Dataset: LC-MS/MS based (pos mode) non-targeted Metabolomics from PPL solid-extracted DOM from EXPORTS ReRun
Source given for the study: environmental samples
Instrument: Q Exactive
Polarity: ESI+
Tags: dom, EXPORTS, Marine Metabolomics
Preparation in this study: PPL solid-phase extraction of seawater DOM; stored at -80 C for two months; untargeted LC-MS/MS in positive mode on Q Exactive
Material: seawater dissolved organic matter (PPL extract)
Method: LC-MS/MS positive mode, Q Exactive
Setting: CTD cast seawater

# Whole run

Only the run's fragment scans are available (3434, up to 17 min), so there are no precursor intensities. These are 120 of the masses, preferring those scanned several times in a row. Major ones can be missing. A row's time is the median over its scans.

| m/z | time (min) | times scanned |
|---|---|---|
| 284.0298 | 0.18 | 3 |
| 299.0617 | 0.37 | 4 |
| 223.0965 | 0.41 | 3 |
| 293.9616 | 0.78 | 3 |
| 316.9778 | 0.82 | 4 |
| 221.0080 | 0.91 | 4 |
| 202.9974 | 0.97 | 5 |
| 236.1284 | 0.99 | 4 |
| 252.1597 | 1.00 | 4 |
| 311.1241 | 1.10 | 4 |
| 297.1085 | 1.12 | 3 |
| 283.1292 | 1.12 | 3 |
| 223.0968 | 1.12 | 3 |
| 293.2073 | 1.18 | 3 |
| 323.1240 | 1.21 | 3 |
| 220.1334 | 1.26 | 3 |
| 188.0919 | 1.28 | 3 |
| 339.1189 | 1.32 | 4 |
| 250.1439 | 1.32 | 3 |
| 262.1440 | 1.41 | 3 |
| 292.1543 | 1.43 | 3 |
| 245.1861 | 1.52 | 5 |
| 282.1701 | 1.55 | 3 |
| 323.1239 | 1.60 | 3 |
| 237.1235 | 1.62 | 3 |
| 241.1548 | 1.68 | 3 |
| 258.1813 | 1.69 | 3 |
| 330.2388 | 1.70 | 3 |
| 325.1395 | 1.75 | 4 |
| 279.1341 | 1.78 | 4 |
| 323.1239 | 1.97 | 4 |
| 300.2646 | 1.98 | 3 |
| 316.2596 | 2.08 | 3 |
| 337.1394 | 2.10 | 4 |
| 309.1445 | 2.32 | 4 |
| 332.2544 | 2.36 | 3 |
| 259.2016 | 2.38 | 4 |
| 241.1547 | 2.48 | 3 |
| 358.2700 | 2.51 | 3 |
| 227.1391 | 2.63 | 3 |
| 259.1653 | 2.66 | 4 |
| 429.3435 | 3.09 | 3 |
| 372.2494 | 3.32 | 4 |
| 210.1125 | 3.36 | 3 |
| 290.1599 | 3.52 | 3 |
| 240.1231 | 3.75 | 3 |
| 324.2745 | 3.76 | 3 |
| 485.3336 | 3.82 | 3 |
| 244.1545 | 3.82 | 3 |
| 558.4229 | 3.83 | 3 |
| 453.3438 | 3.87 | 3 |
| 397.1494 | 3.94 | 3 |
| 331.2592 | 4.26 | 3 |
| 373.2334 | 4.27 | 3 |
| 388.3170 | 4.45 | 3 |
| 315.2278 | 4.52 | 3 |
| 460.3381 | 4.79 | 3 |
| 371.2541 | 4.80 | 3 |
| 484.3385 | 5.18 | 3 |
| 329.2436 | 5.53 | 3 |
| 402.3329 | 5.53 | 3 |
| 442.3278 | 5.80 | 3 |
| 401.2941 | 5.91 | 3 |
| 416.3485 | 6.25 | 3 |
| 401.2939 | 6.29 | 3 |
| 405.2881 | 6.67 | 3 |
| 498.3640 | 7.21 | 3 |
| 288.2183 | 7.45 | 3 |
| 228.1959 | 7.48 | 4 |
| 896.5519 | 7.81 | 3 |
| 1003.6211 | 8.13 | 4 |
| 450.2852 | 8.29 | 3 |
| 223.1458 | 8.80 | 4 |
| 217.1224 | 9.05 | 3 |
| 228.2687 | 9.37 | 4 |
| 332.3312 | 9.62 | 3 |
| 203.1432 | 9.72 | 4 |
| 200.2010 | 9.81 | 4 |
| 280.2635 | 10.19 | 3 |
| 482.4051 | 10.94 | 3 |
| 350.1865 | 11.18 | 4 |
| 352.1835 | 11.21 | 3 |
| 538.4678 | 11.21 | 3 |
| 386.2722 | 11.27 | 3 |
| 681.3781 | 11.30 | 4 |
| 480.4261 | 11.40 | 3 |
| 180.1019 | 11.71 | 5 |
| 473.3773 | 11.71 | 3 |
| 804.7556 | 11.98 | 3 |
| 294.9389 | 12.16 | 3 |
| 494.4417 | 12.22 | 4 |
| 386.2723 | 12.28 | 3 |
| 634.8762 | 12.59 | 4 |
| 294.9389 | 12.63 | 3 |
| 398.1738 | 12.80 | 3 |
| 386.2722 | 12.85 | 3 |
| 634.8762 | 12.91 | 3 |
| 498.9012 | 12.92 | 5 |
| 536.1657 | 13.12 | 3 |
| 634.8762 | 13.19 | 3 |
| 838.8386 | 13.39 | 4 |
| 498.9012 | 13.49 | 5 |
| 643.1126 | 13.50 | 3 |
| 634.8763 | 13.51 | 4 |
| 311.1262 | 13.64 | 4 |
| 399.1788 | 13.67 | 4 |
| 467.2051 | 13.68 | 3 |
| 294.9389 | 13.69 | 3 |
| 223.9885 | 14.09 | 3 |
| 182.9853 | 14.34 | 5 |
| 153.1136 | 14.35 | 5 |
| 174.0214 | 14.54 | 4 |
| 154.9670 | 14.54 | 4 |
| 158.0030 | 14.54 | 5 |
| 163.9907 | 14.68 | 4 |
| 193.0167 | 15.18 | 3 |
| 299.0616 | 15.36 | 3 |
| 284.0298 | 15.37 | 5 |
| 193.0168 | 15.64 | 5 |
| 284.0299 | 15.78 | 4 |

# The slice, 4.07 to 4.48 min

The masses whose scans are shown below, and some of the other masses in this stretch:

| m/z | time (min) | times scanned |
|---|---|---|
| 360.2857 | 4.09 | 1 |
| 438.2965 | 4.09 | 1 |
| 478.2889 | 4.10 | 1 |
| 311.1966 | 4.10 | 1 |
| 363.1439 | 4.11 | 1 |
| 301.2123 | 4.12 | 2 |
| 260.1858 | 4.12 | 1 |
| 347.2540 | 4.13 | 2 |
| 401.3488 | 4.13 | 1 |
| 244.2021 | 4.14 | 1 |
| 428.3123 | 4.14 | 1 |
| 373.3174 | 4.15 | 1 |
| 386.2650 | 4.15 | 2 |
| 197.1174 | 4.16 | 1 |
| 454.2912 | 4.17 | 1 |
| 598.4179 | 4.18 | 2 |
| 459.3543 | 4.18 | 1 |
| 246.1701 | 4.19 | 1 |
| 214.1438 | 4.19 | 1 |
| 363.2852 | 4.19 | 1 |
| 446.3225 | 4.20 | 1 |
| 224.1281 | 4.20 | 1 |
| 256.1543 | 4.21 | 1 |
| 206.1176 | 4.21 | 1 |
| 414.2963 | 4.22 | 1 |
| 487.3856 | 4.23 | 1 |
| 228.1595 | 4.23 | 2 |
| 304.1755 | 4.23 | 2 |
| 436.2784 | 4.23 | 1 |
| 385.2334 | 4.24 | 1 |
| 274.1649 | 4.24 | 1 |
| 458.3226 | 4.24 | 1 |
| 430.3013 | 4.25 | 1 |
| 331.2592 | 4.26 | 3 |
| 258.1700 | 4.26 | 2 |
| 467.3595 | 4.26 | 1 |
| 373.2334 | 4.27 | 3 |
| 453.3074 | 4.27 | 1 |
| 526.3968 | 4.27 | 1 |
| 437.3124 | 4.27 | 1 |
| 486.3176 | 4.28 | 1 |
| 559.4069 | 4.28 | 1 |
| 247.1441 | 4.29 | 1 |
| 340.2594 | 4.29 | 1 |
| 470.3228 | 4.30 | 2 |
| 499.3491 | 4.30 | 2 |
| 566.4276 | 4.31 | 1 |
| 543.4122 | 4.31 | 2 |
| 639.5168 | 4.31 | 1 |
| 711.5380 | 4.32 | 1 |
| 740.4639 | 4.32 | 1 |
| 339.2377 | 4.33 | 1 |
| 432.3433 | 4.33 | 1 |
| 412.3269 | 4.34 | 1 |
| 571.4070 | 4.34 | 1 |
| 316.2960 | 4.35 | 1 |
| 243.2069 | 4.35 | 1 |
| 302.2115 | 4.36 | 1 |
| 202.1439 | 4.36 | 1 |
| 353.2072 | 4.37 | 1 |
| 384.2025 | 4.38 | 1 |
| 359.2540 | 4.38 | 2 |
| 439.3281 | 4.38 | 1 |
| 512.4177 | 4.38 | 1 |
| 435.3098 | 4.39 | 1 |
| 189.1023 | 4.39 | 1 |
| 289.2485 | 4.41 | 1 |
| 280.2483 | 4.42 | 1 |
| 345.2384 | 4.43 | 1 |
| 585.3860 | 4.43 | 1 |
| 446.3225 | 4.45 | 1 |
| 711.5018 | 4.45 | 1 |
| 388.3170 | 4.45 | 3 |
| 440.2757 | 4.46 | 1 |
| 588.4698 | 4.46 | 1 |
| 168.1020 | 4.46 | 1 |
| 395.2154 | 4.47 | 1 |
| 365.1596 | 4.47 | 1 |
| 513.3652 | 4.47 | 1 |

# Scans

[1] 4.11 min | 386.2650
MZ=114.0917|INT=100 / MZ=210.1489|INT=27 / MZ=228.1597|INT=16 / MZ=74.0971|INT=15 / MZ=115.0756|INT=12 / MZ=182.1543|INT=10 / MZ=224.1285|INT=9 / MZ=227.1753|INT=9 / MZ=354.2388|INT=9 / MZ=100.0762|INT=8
C19H36N3O5+; most likely C19H35N3O5 as [M+H]+. No structure assigned. (p = 0.90).
Peak assignments: 354.2388: C18H32N3O4+ | 228.1597: C12H22NO3+ | 227.1753: C12H23N2O2+ | 224.1285: C12H18NO3+ | 210.1489: C12H20NO2+ | 182.1543: C11H20NO+ | 115.0756: C6H11O2+ | 114.0917: C6H12NO+ | 100.0762: C5H10NO+ | 74.0971: C4H12N+

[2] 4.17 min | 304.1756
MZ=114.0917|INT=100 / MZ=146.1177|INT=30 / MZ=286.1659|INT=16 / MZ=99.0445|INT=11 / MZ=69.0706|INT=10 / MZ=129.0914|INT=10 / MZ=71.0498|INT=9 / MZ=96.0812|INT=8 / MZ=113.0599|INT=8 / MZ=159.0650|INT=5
C14H26NO6+; most likely C14H25NO6 as [M+H]+. No structure assigned. (p = 0.99). Likely class: Fatty Acyls.
Peak assignments: 286.1659: C14H24NO5+ | 159.0650: C7H11O4+ | 146.1177: C7H16NO2+ | 129.0914: C7H13O2+ | 114.0917: C6H12NO+ | 113.0599: C6H9O2+ | 99.0445: C5H7O2+ | 96.0812: C6H10N+ | 71.0498: C4H7O+ | 69.0706: C5H9+

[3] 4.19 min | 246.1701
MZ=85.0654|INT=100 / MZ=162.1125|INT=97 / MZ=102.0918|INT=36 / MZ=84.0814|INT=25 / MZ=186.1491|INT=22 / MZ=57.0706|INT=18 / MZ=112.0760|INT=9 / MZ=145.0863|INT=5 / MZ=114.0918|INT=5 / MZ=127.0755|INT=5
Composition C12H24NO4+; not identified further. (p = 1.00).
Peak assignments: 186.1491: C10H20NO2+ | 162.1125: C7H16NO3+ | 145.0863: C7H13O3+ | 127.0755: C7H11O2+ | 114.0918: C6H12NO+ | 112.0760: C6H10NO+ | 102.0918: C5H12NO+ | 85.0654: C5H9O+ | 84.0814: C5H10N+ | 57.0706: C4H9+

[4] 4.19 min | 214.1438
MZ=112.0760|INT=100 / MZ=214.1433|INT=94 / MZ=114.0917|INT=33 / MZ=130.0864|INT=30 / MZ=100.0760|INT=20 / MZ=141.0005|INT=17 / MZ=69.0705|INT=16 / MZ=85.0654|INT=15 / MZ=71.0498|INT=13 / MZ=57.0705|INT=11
Composition C11H20NO3+; not identified further. (p = 1.00).
Peak assignments: 214.1433: C11H20NO3+ (precursor) | 130.0864: C6H12NO2+ | 114.0917: C6H12NO+ | 112.0760: C6H10NO+ | 100.0760: C5H10NO+ | 85.0654: C5H9O+ | 71.0498: C4H7O+ | 69.0705: C5H9+ | 57.0705: C4H9+

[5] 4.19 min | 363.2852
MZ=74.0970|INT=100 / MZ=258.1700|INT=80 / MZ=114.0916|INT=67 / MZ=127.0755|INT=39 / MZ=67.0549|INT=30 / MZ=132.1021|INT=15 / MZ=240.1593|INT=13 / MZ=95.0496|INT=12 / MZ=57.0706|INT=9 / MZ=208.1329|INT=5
Fragments with one fitting formula: 132.1021 C6H14NO2+, 127.0755 C7H11O2+, 114.0916 C6H12NO+, 95.0496 C6H7O+, 74.0970 C4H12N+, 67.0549 C5H7+. Candidate ion formulas, none certain: C18H39N2O5+, score 0.47.

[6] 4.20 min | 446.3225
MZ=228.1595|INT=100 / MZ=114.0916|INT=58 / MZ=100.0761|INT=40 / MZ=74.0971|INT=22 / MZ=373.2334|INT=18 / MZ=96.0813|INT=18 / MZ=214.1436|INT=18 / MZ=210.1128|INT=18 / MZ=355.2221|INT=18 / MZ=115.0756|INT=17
C22H44N3O6+; most likely C22H40N2O6 as [M+NH4]+. No structure assigned. A better scan would help confirm this. (p = 0.86).
Peak assignments: 373.2334: C18H33N2O6+ | 228.1595: C12H22NO3+ | 214.1436: C11H20NO3+ | 210.1128: C11H16NO3+ | 115.0756: C6H11O2+ | 114.0916: C6H12NO+ | 100.0761: C5H10NO+ | 96.0813: C6H10N+ | 74.0971: C4H12N+
Ranked candidates for C22H40N2O6 [M+NH4]+: CC(C)(C)OC(=O)CCCCC(=O)NCCCCCC(=O)NCCCCCC(=O)O (in silico): 0.12 | something else: 0.88

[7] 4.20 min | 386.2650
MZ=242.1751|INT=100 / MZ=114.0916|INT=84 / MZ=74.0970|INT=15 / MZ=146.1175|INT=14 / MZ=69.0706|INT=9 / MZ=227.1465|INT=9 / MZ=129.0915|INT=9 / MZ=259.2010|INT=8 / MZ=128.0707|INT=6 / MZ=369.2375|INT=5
Composition C19H36N3O5+; not identified further. (p = 1.00). Likely class: Fatty Acyls.
Peak assignments: 242.1751: C13H24NO3+ | 146.1175: C7H16NO2+ | 129.0915: C7H13O2+ | 128.0707: C6H10NO2+ | 114.0916: C6H12NO+ | 74.0970: C4H12N+ | 69.0706: C5H9+

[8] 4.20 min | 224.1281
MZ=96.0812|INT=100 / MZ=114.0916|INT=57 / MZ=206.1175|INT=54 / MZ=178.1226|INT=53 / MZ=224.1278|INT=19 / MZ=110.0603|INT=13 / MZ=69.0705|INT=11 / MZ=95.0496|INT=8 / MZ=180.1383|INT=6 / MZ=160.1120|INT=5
Composition C12H18NO3+; not identified further. (p = 1.00).
Peak assignments: 224.1278: C12H18NO3+ (precursor) | 206.1175: C12H16NO2+ | 180.1383: C11H18NO+ | 178.1226: C11H16NO+ | 160.1120: C11H14N+ | 114.0916: C6H12NO+ | 110.0603: C6H8NO+ | 96.0812: C6H10N+ | 95.0496: C6H7O+ | 69.0705: C5H9+

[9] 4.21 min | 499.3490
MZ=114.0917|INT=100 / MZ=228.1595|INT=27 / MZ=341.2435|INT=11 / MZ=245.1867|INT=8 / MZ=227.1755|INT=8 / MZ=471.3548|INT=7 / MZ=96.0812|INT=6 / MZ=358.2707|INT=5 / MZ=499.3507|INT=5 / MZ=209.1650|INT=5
C25H47N4O6+; most likely C25H46N4O6 as [M+H]+. No structure assigned. (p = 0.94). Likely class: Fatty Acyls.
Peak assignments: 499.3507: C25H47N4O6+ (precursor) | 471.3548: C24H47N4O5+ | 358.2707: C18H36N3O4+ | 341.2435: C18H33N2O4+ | 245.1867: C12H25N2O3+ | 228.1595: C12H22NO3+ | 227.1755: C12H23N2O2+ | 209.1650: C12H21N2O+ | 114.0917: C6H12NO+ | 96.0812: C6H10N+
Ranked candidates for C25H46N4O6 [M+H]+: COC(=O)CCCCC(=O)NCCCCCC(=O)NCCCCCC(=O)NCCCCCC(N)=O (in silico): 0.14 | something else: 0.86

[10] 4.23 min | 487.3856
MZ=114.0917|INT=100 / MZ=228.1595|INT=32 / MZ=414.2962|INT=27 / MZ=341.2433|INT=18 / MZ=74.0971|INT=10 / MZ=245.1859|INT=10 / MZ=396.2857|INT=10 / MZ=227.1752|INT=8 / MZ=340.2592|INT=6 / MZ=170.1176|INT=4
Fragments with one fitting formula: 114.0917 C6H12NO+, 74.0971 C4H12N+. Candidate ion formulas, none certain: C25H51N4O5+, score 0.11.

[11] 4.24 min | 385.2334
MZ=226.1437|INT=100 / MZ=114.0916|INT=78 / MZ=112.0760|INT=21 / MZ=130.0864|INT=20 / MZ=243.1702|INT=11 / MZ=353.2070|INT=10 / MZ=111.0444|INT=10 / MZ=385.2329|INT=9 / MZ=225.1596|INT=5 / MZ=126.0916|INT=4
Tentative composition C19H33N2O6+. (p = 0.67).
Peak assignments: 385.2329: C19H33N2O6+ (precursor) | 353.2070: C18H29N2O5+ | 243.1702: C12H23N2O3+ | 226.1437: C12H20NO3+ | 225.1596: C12H21N2O2+ | 130.0864: C6H12NO2+ | 126.0916: C7H12NO+ | 114.0916: C6H12NO+ | 112.0760: C6H10NO+ | 111.0444: C6H7O2+

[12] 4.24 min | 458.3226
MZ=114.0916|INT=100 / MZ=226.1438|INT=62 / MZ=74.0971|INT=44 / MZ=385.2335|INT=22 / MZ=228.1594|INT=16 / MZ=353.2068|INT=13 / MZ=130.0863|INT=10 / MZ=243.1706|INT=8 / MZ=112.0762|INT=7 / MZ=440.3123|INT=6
Tentatively CC(C)(C)OC(=O)NCCCCCC(=O)NCCCCCC(=O)NCCCCCC(=O)O or a related isomer (C23H43N3O6, [M+H]+). (p = 0.51).
Peak assignments: 440.3123: C23H42N3O5+ | 385.2335: C19H33N2O6+ | 243.1706: C12H23N2O3+ | 228.1594: C12H22NO3+ | 226.1438: C12H20NO3+ | 130.0863: C6H12NO2+ | 114.0916: C6H12NO+ | 112.0762: C6H10NO+ | 74.0971: C4H12N+

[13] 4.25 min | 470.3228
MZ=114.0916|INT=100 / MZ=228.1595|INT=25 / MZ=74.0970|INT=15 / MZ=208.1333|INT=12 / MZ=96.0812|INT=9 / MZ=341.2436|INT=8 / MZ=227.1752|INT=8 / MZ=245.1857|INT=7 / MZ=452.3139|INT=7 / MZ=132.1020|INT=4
Tentative composition C24H44N3O6+. (p = 0.61).
Peak assignments: 452.3139: C24H42N3O5+ | 341.2436: C18H33N2O4+ | 245.1857: C12H25N2O3+ | 228.1595: C12H22NO3+ | 227.1752: C12H23N2O2+ | 208.1333: C12H18NO2+ | 132.1020: C6H14NO2+ | 114.0916: C6H12NO+ | 96.0812: C6H10N+ | 74.0970: C4H12N+

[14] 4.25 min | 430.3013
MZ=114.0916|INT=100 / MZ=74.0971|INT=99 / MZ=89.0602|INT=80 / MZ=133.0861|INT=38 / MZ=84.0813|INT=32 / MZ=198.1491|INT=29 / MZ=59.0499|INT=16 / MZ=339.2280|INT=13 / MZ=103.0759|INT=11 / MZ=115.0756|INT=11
Tentative composition C19H44NO9+. This spectrum alone may not be enough to confirm it. (p = 0.62).
Peak assignments: 198.1491: C11H20NO2+ | 133.0861: C6H13O3+ | 115.0756: C6H11O2+ | 103.0759: C5H11O2+ | 89.0602: C4H9O2+ | 59.0499: C3H7O+

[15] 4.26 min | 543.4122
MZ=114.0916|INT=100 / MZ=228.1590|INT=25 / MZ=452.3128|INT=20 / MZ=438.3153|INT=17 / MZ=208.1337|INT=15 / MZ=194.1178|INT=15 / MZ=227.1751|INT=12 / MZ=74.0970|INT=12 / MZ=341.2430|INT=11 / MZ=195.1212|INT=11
Fragments with one fitting formula: 114.0916 C6H12NO+, 74.0970 C4H12N+.

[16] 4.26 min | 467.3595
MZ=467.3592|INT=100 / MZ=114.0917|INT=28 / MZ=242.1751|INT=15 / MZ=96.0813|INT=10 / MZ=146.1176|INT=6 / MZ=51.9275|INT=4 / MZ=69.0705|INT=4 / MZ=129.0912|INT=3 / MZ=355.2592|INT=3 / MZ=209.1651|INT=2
Candidate ion formulas, none certain: C25H47N4O4+, score 0.74. The first would be C25H46N4O4 as [M+H]+. Assuming C25H47N4O4+: peaks explained: 355.2592 C19H35N2O4+, 242.1751 C13H24NO3+, 209.1651 C12H21N2O+, 146.1176 C7H16NO2+, 129.0912 C7H13O2+, 114.0917 C6H12NO+, 96.0813 C6H10N+, 69.0705 C5H9+.

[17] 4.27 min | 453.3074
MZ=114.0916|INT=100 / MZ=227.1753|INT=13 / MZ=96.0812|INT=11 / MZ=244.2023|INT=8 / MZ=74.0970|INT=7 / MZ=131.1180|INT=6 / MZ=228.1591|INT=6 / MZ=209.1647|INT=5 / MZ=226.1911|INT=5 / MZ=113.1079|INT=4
Tentative composition C23H41N4O5+. (p = 0.58).
Peak assignments: 244.2023: C12H26N3O2+ | 227.1753: C12H23N2O2+ | 226.1911: C12H24N3O+ | 209.1647: C12H21N2O+ | 131.1180: C6H15N2O+ | 114.0916: C6H12NO+ | 113.1079: C6H13N2+ | 96.0812: C6H10N+ | 74.0970: C4H12N+
Ranked candidates for C23H40N4O5 [M+H]+: CC1CC(=O)N(CCCCCC(=O)NCCCCCC(=O)NCCCCCC(N)=O)C1=O (in silico): 0.11 | something else: 0.89

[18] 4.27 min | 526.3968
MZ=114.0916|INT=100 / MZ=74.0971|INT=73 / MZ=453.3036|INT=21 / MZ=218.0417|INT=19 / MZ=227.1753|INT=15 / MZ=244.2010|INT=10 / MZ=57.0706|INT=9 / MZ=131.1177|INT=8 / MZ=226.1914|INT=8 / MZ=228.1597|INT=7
Fragments with one fitting formula: 114.0916 C6H12NO+, 74.0971 C4H12N+.

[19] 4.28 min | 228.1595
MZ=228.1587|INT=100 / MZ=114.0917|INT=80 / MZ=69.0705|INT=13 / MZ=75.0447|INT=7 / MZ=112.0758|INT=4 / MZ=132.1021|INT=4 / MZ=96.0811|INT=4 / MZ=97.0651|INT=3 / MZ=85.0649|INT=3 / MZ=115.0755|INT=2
Composition C12H22NO3+; not identified further. Possibly formed in the source. (p = 1.00).
Peak assignments: 228.1587: C12H22NO3+ (precursor) | 132.1021: C6H14NO2+ | 114.0917: C6H12NO+ | 112.0758: C6H10NO+ | 97.0651: C6H9O+ | 96.0811: C6H10N+ | 75.0447: C3H7O2+ | 69.0705: C5H9+

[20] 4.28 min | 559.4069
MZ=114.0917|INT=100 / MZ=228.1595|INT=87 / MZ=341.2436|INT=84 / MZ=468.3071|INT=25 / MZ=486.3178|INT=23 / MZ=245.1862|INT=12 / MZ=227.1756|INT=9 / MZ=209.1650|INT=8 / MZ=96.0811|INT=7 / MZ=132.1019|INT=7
C28H55N4O7+; most likely C28H51N3O7 as [M+NH4]+. No structure assigned. (p = 0.86).
Peak assignments: 486.3178: C24H44N3O7+ | 341.2436: C18H33N2O4+ | 245.1862: C12H25N2O3+ | 228.1595: C12H22NO3+ | 227.1756: C12H23N2O2+ | 209.1650: C12H21N2O+ | 132.1019: C6H14NO2+ | 114.0917: C6H12NO+ | 96.0811: C6H10N+

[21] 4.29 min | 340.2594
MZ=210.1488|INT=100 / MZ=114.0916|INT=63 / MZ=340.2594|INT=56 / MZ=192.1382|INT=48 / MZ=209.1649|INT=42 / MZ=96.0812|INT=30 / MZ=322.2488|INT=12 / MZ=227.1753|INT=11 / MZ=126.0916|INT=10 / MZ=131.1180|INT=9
Tentatively O=C1CCCCCNC(=O)CCCCCNC(=O)CCCCCN1 or a related isomer (C18H33N3O3, [M+H]+). (p = 0.51).
Peak assignments: 340.2594: C18H34N3O3+ (precursor) | 227.1753: C12H23N2O2+ | 210.1488: C12H20NO2+ | 209.1649: C12H21N2O+ | 192.1382: C12H18NO+ | 131.1180: C6H15N2O+ | 126.0916: C7H12NO+ | 114.0916: C6H12NO+ | 96.0812: C6H10N+
Ranked candidates: O=C1CCCCCNC(=O)CCCCCNC(=O)CCCCCN1 as [M+H]+: 0.27 | 6-[6-(6-aminohexanoylamino)hexanoylamino]hexanoic acid, NCCCCCC(=O)NCCCCCC(=O)NCCCCCC(=O)O as [M+H-H2O]+: 0.10 | something else: 0.63

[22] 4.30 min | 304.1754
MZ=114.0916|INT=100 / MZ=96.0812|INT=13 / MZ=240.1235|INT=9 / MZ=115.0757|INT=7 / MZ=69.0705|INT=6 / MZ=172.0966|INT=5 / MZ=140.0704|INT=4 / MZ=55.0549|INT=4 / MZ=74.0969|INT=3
C14H26NO6+; most likely C14H25NO6 as [M+H]+. No structure assigned. (p = 0.90).
Peak assignments: 240.1235: C12H18NO4+ | 172.0966: C8H14NO3+ | 140.0704: C7H10NO2+ | 115.0757: C6H11O2+ | 114.0916: C6H12NO+ | 96.0812: C6H10N+ | 69.0705: C5H9+

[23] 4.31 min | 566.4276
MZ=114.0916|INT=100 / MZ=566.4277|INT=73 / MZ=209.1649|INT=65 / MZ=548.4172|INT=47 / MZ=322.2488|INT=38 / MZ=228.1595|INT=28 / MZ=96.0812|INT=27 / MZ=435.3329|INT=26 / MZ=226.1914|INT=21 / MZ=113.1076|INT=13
Tentatively O=C1CCCCCNC(=O)CCCCCNC(=O)CCCCCNC(=O)CCCCCNC(=O)CCCCCN1 (C30H55N5O5, [M+H]+). (p = 0.58).
Peak assignments: 566.4277: C30H56N5O5+ (precursor) | 548.4172: C30H54N5O4+ | 435.3329: C24H43N4O3+ | 322.2488: C18H32N3O2+ | 228.1595: C12H22NO3+ | 226.1914: C12H24N3O+ | 209.1649: C12H21N2O+ | 114.0916: C6H12NO+ | 113.1076: C6H13N2+ | 96.0812: C6H10N+
Ranked candidates for C30H55N5O5 [M+H]+: O=C1CCCCCNC(=O)CCCCCNC(=O)CCCCCNC(=O)CCCCCNC(=O)CCCCCN1: 0.58 | something else: 0.42

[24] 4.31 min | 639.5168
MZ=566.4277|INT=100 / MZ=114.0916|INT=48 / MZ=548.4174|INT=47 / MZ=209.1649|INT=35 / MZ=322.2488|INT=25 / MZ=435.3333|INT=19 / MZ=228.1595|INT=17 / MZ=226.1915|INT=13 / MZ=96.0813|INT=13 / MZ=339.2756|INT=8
Fragments with one fitting formula: 114.0916 C6H12NO+, 96.0813 C6H10N+.

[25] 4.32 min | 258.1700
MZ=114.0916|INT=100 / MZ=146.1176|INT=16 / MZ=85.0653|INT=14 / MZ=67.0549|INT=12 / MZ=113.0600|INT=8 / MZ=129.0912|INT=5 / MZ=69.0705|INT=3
Composition C13H24NO4+; not identified further. (p = 1.00). Likely class: Fatty Acyls.
Peak assignments: 146.1176: C7H16NO2+ | 129.0912: C7H13O2+ | 114.0916: C6H12NO+ | 113.0600: C6H9O2+ | 85.0653: C5H9O+ | 67.0549: C5H7+

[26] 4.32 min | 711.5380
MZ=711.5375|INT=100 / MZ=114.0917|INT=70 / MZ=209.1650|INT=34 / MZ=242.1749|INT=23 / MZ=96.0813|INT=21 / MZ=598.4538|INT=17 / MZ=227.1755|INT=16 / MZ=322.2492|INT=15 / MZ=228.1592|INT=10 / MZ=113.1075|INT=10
C37H71N6O7+; most likely C37H70N6O7 as [M+H]+. No structure assigned. (p = 0.77).
Peak assignments: 711.5375: C37H71N6O7+ (precursor) | 598.4538: C31H60N5O6+ | 322.2492: C18H32N3O2+ | 242.1749: C13H24NO3+ | 228.1592: C12H22NO3+ | 227.1755: C12H23N2O2+ | 209.1650: C12H21N2O+ | 114.0917: C6H12NO+ | 113.1075: C6H13N2+ | 96.0813: C6H10N+
Ranked candidates for C37H70N6O7 [M+H]+: COC(=O)CCCCCNC(=O)CCCCCNC(=O)CCCCCNC(=O)CCCCCNC(=O)CCCCCNC(=O)CCCCCN (in silico): 0.17 | something else: 0.83

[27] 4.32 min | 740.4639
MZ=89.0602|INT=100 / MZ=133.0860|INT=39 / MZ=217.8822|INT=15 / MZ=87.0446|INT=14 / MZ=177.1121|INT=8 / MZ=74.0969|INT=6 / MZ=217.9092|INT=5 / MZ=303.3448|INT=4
[M+NH4]+ of C32H66O17, probably HO-PEG16-OH, OCCOCCOCCOCCOCCOCCOCCOCCOCCOCCOCCOCCOCCOCCOCCOCCO. (p = 0.82). Likely class: Organooxygen compounds.
Peak assignments: 177.1121: C8H17O4+ (piece *CCOCCOCCOCCO) | 133.0860: C6H13O3+ (piece *CCOCCOCCO) | 89.0602: C4H9O2+ (piece *CCOCCO) | 87.0446: C4H7O2+
Ranked candidates for C32H66O17 [M+NH4]+: HO-PEG16-OH, OCCOCCOCCOCCOCCOCCOCCOCCOCCOCCOCCOCCOCCOCCOCCOCCO: 0.82 | something else: 0.18

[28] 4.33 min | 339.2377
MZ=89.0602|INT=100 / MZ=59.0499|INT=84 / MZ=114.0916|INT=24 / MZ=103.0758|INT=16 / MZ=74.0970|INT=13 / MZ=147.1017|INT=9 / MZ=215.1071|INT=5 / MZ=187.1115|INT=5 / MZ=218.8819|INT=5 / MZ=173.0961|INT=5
C16H35O7+; most likely C16H34O7 as [M+H]+. No structure assigned. (p = 0.82). Likely class: Organooxygen compounds.
Peak assignments: 173.0961: C12H13O+ | 147.1017: C7H15O3+ | 103.0758: C5H11O2+ | 89.0602: C4H9O2+ | 59.0499: C3H7O+

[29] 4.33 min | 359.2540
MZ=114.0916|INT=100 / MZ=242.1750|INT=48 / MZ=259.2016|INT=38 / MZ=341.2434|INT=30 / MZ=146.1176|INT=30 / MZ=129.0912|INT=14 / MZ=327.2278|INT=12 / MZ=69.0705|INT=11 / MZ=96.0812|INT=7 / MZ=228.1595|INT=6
C18H35N2O5+; most likely C18H34N2O5 as [M+H]+. No structure assigned. (p = 0.99). Likely class: Fatty Acyls.
Peak assignments: 341.2434: C18H33N2O4+ | 327.2278: C17H31N2O4+ | 259.2016: C13H27N2O3+ | 242.1750: C13H24NO3+ | 228.1595: C12H22NO3+ | 146.1176: C7H16NO2+ | 129.0912: C7H13O2+ | 114.0916: C6H12NO+ | 96.0812: C6H10N+ | 69.0705: C5H9+

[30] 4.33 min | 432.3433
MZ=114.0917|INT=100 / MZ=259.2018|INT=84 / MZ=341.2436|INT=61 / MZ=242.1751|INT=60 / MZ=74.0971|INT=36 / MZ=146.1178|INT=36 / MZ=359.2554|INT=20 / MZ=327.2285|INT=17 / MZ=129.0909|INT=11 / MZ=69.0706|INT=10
Candidate ion formulas, none certain: C22H46N3O5+, score 0.55. Assuming C22H46N3O5+: fragment formulas: 359.2554 C18H35N2O5+, 259.2018 C13H27N2O3+, 242.1751 C13H24NO3+, 146.1178 C7H16NO2+, 129.0909 C7H13O2+, 114.0917 C6H12NO+, 74.0971 C4H12N+, 69.0706 C5H9+.

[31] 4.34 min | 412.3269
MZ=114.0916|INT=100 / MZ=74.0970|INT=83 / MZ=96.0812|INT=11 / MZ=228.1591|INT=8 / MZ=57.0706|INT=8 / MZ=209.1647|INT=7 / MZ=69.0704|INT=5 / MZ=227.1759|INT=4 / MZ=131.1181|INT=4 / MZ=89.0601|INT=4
Fragments with one fitting formula: 114.0916 C6H12NO+, 96.0812 C6H10N+, 74.0970 C4H12N+.

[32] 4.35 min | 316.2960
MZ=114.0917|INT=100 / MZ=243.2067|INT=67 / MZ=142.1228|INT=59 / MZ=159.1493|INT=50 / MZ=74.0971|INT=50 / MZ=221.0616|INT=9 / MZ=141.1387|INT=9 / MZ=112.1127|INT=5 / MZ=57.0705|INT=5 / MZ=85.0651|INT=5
Candidate ion formulas, none certain: C17H38N3O2+, score 0.81. The first would be C17H37N3O2 as [M+H]+. Assuming C17H38N3O2+: fragments: 243.2067 C13H27N2O2+, 159.1493 C8H19N2O+, 142.1228 C8H16NO+, 141.1387 C8H17N2+, 114.0917 C6H12NO+, 112.1127 C7H14N+, 85.0651 C5H9O+, 74.0971 C4H12N+, 57.0705 C4H9+.

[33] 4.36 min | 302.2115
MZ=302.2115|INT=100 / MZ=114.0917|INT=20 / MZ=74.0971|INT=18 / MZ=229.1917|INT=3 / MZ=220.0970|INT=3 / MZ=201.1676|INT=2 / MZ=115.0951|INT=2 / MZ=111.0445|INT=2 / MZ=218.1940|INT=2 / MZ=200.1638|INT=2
Tentative composition C19H28NO2+. (p = 0.68).
Peak assignments: 302.2115: C19H28NO2+ (precursor) | 114.0917: C6H12NO+ | 111.0445: C6H7O2+ | 74.0971: C4H12N+
Ranked candidates for C19H27NO2 [M+H]+: CC1C2Cc3ccc(O)cc3C1(C)CCN2CC1CCCO1: 0.17 | something else: 0.83

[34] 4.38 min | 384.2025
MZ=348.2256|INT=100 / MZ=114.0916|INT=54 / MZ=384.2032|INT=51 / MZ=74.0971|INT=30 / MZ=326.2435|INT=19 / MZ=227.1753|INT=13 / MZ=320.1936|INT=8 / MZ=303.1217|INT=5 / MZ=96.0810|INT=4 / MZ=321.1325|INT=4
Tentative composition C19H30NO7+. A better scan would help confirm this.

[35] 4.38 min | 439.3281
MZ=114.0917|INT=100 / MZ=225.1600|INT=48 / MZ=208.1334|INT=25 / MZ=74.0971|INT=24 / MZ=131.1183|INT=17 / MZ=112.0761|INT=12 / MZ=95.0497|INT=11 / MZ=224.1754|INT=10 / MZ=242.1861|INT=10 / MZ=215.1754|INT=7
Fragments with one fitting formula: 131.1183 C6H15N2O+, 114.0917 C6H12NO+, 112.0761 C6H10NO+, 95.0497 C6H7O+, 74.0971 C4H12N+. Candidate ion formulas, none certain: C23H43N4O4+, score 0.29.

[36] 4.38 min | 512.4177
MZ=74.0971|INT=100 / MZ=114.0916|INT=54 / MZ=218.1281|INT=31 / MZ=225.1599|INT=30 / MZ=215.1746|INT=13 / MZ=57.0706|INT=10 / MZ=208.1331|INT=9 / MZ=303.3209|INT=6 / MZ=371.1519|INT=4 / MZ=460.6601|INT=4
Fragments with one fitting formula: 114.0916 C6H12NO+, 74.0971 C4H12N+.

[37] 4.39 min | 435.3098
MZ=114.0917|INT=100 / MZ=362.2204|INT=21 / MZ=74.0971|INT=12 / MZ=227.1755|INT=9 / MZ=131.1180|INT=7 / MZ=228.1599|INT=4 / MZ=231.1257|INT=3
Fragments with one fitting formula: 131.1180 C6H15N2O+, 114.0917 C6H12NO+, 74.0971 C4H12N+.

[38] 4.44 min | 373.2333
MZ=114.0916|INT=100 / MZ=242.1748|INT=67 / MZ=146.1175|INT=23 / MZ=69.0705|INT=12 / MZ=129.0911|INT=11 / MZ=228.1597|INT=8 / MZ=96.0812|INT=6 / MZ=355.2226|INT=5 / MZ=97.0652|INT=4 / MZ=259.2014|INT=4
C18H33N2O6+; most likely C18H32N2O6 as [M+H]+. No structure assigned. (p = 1.00). Likely class: Fatty Acyls.
Peak assignments: 259.2014: C13H27N2O3+ | 242.1748: C13H24NO3+ | 228.1597: C12H22NO3+ | 146.1175: C7H16NO2+ | 129.0911: C7H13O2+ | 114.0916: C6H12NO+ | 97.0652: C6H9O+ | 96.0812: C6H10N+ | 69.0705: C5H9+
Ranked candidates for C18H32N2O6 [M+H]+: COC(=O)CCCCCNC(=O)CCCCCNC(=O)CCCC(=O)O (in silico): 0.18 | something else: 0.82

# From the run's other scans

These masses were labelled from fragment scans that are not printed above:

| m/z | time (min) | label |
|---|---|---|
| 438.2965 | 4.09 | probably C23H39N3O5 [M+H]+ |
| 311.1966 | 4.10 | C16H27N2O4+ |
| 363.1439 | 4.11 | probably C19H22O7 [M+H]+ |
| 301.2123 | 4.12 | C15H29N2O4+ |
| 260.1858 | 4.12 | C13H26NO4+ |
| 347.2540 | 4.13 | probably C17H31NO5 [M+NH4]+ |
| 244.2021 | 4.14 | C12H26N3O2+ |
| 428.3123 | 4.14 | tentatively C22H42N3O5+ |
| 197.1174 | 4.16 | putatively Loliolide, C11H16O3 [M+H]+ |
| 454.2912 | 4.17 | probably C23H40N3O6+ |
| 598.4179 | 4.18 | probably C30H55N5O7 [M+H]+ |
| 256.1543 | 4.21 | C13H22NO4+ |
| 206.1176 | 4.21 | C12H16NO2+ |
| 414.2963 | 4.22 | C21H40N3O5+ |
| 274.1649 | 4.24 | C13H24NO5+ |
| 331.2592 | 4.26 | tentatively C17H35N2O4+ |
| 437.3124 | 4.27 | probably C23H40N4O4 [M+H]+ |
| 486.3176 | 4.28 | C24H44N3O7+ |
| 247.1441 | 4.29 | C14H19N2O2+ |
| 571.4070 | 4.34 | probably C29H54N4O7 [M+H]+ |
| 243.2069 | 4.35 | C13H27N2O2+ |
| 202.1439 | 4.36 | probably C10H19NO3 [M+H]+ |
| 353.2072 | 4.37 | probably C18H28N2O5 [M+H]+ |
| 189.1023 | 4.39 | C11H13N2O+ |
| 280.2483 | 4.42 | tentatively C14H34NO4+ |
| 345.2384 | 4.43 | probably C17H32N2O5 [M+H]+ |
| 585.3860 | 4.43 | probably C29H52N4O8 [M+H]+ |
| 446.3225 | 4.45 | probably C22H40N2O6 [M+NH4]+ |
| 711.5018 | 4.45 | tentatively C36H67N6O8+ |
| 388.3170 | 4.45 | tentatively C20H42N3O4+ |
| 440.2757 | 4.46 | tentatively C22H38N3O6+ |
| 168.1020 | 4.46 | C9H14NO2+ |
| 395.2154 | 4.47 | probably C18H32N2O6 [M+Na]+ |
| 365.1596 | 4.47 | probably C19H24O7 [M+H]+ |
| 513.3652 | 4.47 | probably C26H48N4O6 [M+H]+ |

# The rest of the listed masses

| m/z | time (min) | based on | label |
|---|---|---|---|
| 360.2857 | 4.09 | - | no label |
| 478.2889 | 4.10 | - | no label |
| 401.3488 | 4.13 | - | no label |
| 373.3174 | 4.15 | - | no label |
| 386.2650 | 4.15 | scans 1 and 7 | probably C19H35N3O5 [M+H]+ |
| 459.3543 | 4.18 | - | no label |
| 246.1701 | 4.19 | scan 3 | C12H24NO4+ |
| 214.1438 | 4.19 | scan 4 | C11H20NO3+ |
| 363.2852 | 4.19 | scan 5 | no label |
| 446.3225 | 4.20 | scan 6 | probably C22H40N2O6 [M+NH4]+ |
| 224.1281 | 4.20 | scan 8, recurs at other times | C12H18NO3+ (perhaps background, or a peak's tail) |
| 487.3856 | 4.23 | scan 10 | no label |
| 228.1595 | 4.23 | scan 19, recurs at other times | C12H22NO3+ (perhaps background, or a peak's tail) |
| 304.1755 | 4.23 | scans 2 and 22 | probably C14H25NO6 [M+H]+ |
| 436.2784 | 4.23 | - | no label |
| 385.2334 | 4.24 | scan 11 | tentatively C19H33N2O6+ |
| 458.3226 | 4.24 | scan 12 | tentatively CC(C)(C)OC(=O)NCCCCCC(=O)NCCCCCC(=O)NCCCCCC(=O)O or an isomer, C23H43N3O6 [M+H]+ |
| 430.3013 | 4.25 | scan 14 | tentatively C19H44NO9+ |
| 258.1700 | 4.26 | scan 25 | C13H24NO4+ |
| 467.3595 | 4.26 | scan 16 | no label |
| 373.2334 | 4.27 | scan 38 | probably C18H32N2O6 [M+H]+ |
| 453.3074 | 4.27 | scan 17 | tentatively C23H41N4O5+ |
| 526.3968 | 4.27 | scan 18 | no label |
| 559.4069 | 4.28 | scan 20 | probably C28H51N3O7 [M+NH4]+ |
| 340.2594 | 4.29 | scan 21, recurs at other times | tentatively O=C1CCCCCNC(=O)CCCCCNC(=O)CCCCCN1 or an isomer, C18H33N3O3 [M+H]+, usually a lab contaminant (perhaps background, or a peak's tail) |
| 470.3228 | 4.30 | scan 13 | tentatively C24H44N3O6+ |
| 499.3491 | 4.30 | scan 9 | probably C25H46N4O6 [M+H]+ |
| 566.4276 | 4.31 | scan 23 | tentatively O=C1CCCCCNC(=O)CCCCCNC(=O)CCCCCNC(=O)CCCCCNC(=O)CCCCCN1, C30H55N5O5 [M+H]+, usually a lab contaminant |
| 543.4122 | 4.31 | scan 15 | no label |
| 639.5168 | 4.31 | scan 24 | no label |
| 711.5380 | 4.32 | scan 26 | probably C37H70N6O7 [M+H]+ |
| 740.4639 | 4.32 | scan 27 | likely HO-PEG16-OH, C32H66O17 [M+NH4]+, usually a lab contaminant |
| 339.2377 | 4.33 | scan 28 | probably C16H34O7 [M+H]+ |
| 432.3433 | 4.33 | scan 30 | no label |
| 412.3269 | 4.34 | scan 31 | no label |
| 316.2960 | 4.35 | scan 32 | no label |
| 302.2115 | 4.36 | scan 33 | tentatively C19H28NO2+ |
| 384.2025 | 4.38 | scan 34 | tentatively C19H30NO7+ |
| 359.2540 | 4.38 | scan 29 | probably C18H34N2O5 [M+H]+ |
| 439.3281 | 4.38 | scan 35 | no label |
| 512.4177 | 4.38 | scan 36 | no label |
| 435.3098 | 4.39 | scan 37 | no label |
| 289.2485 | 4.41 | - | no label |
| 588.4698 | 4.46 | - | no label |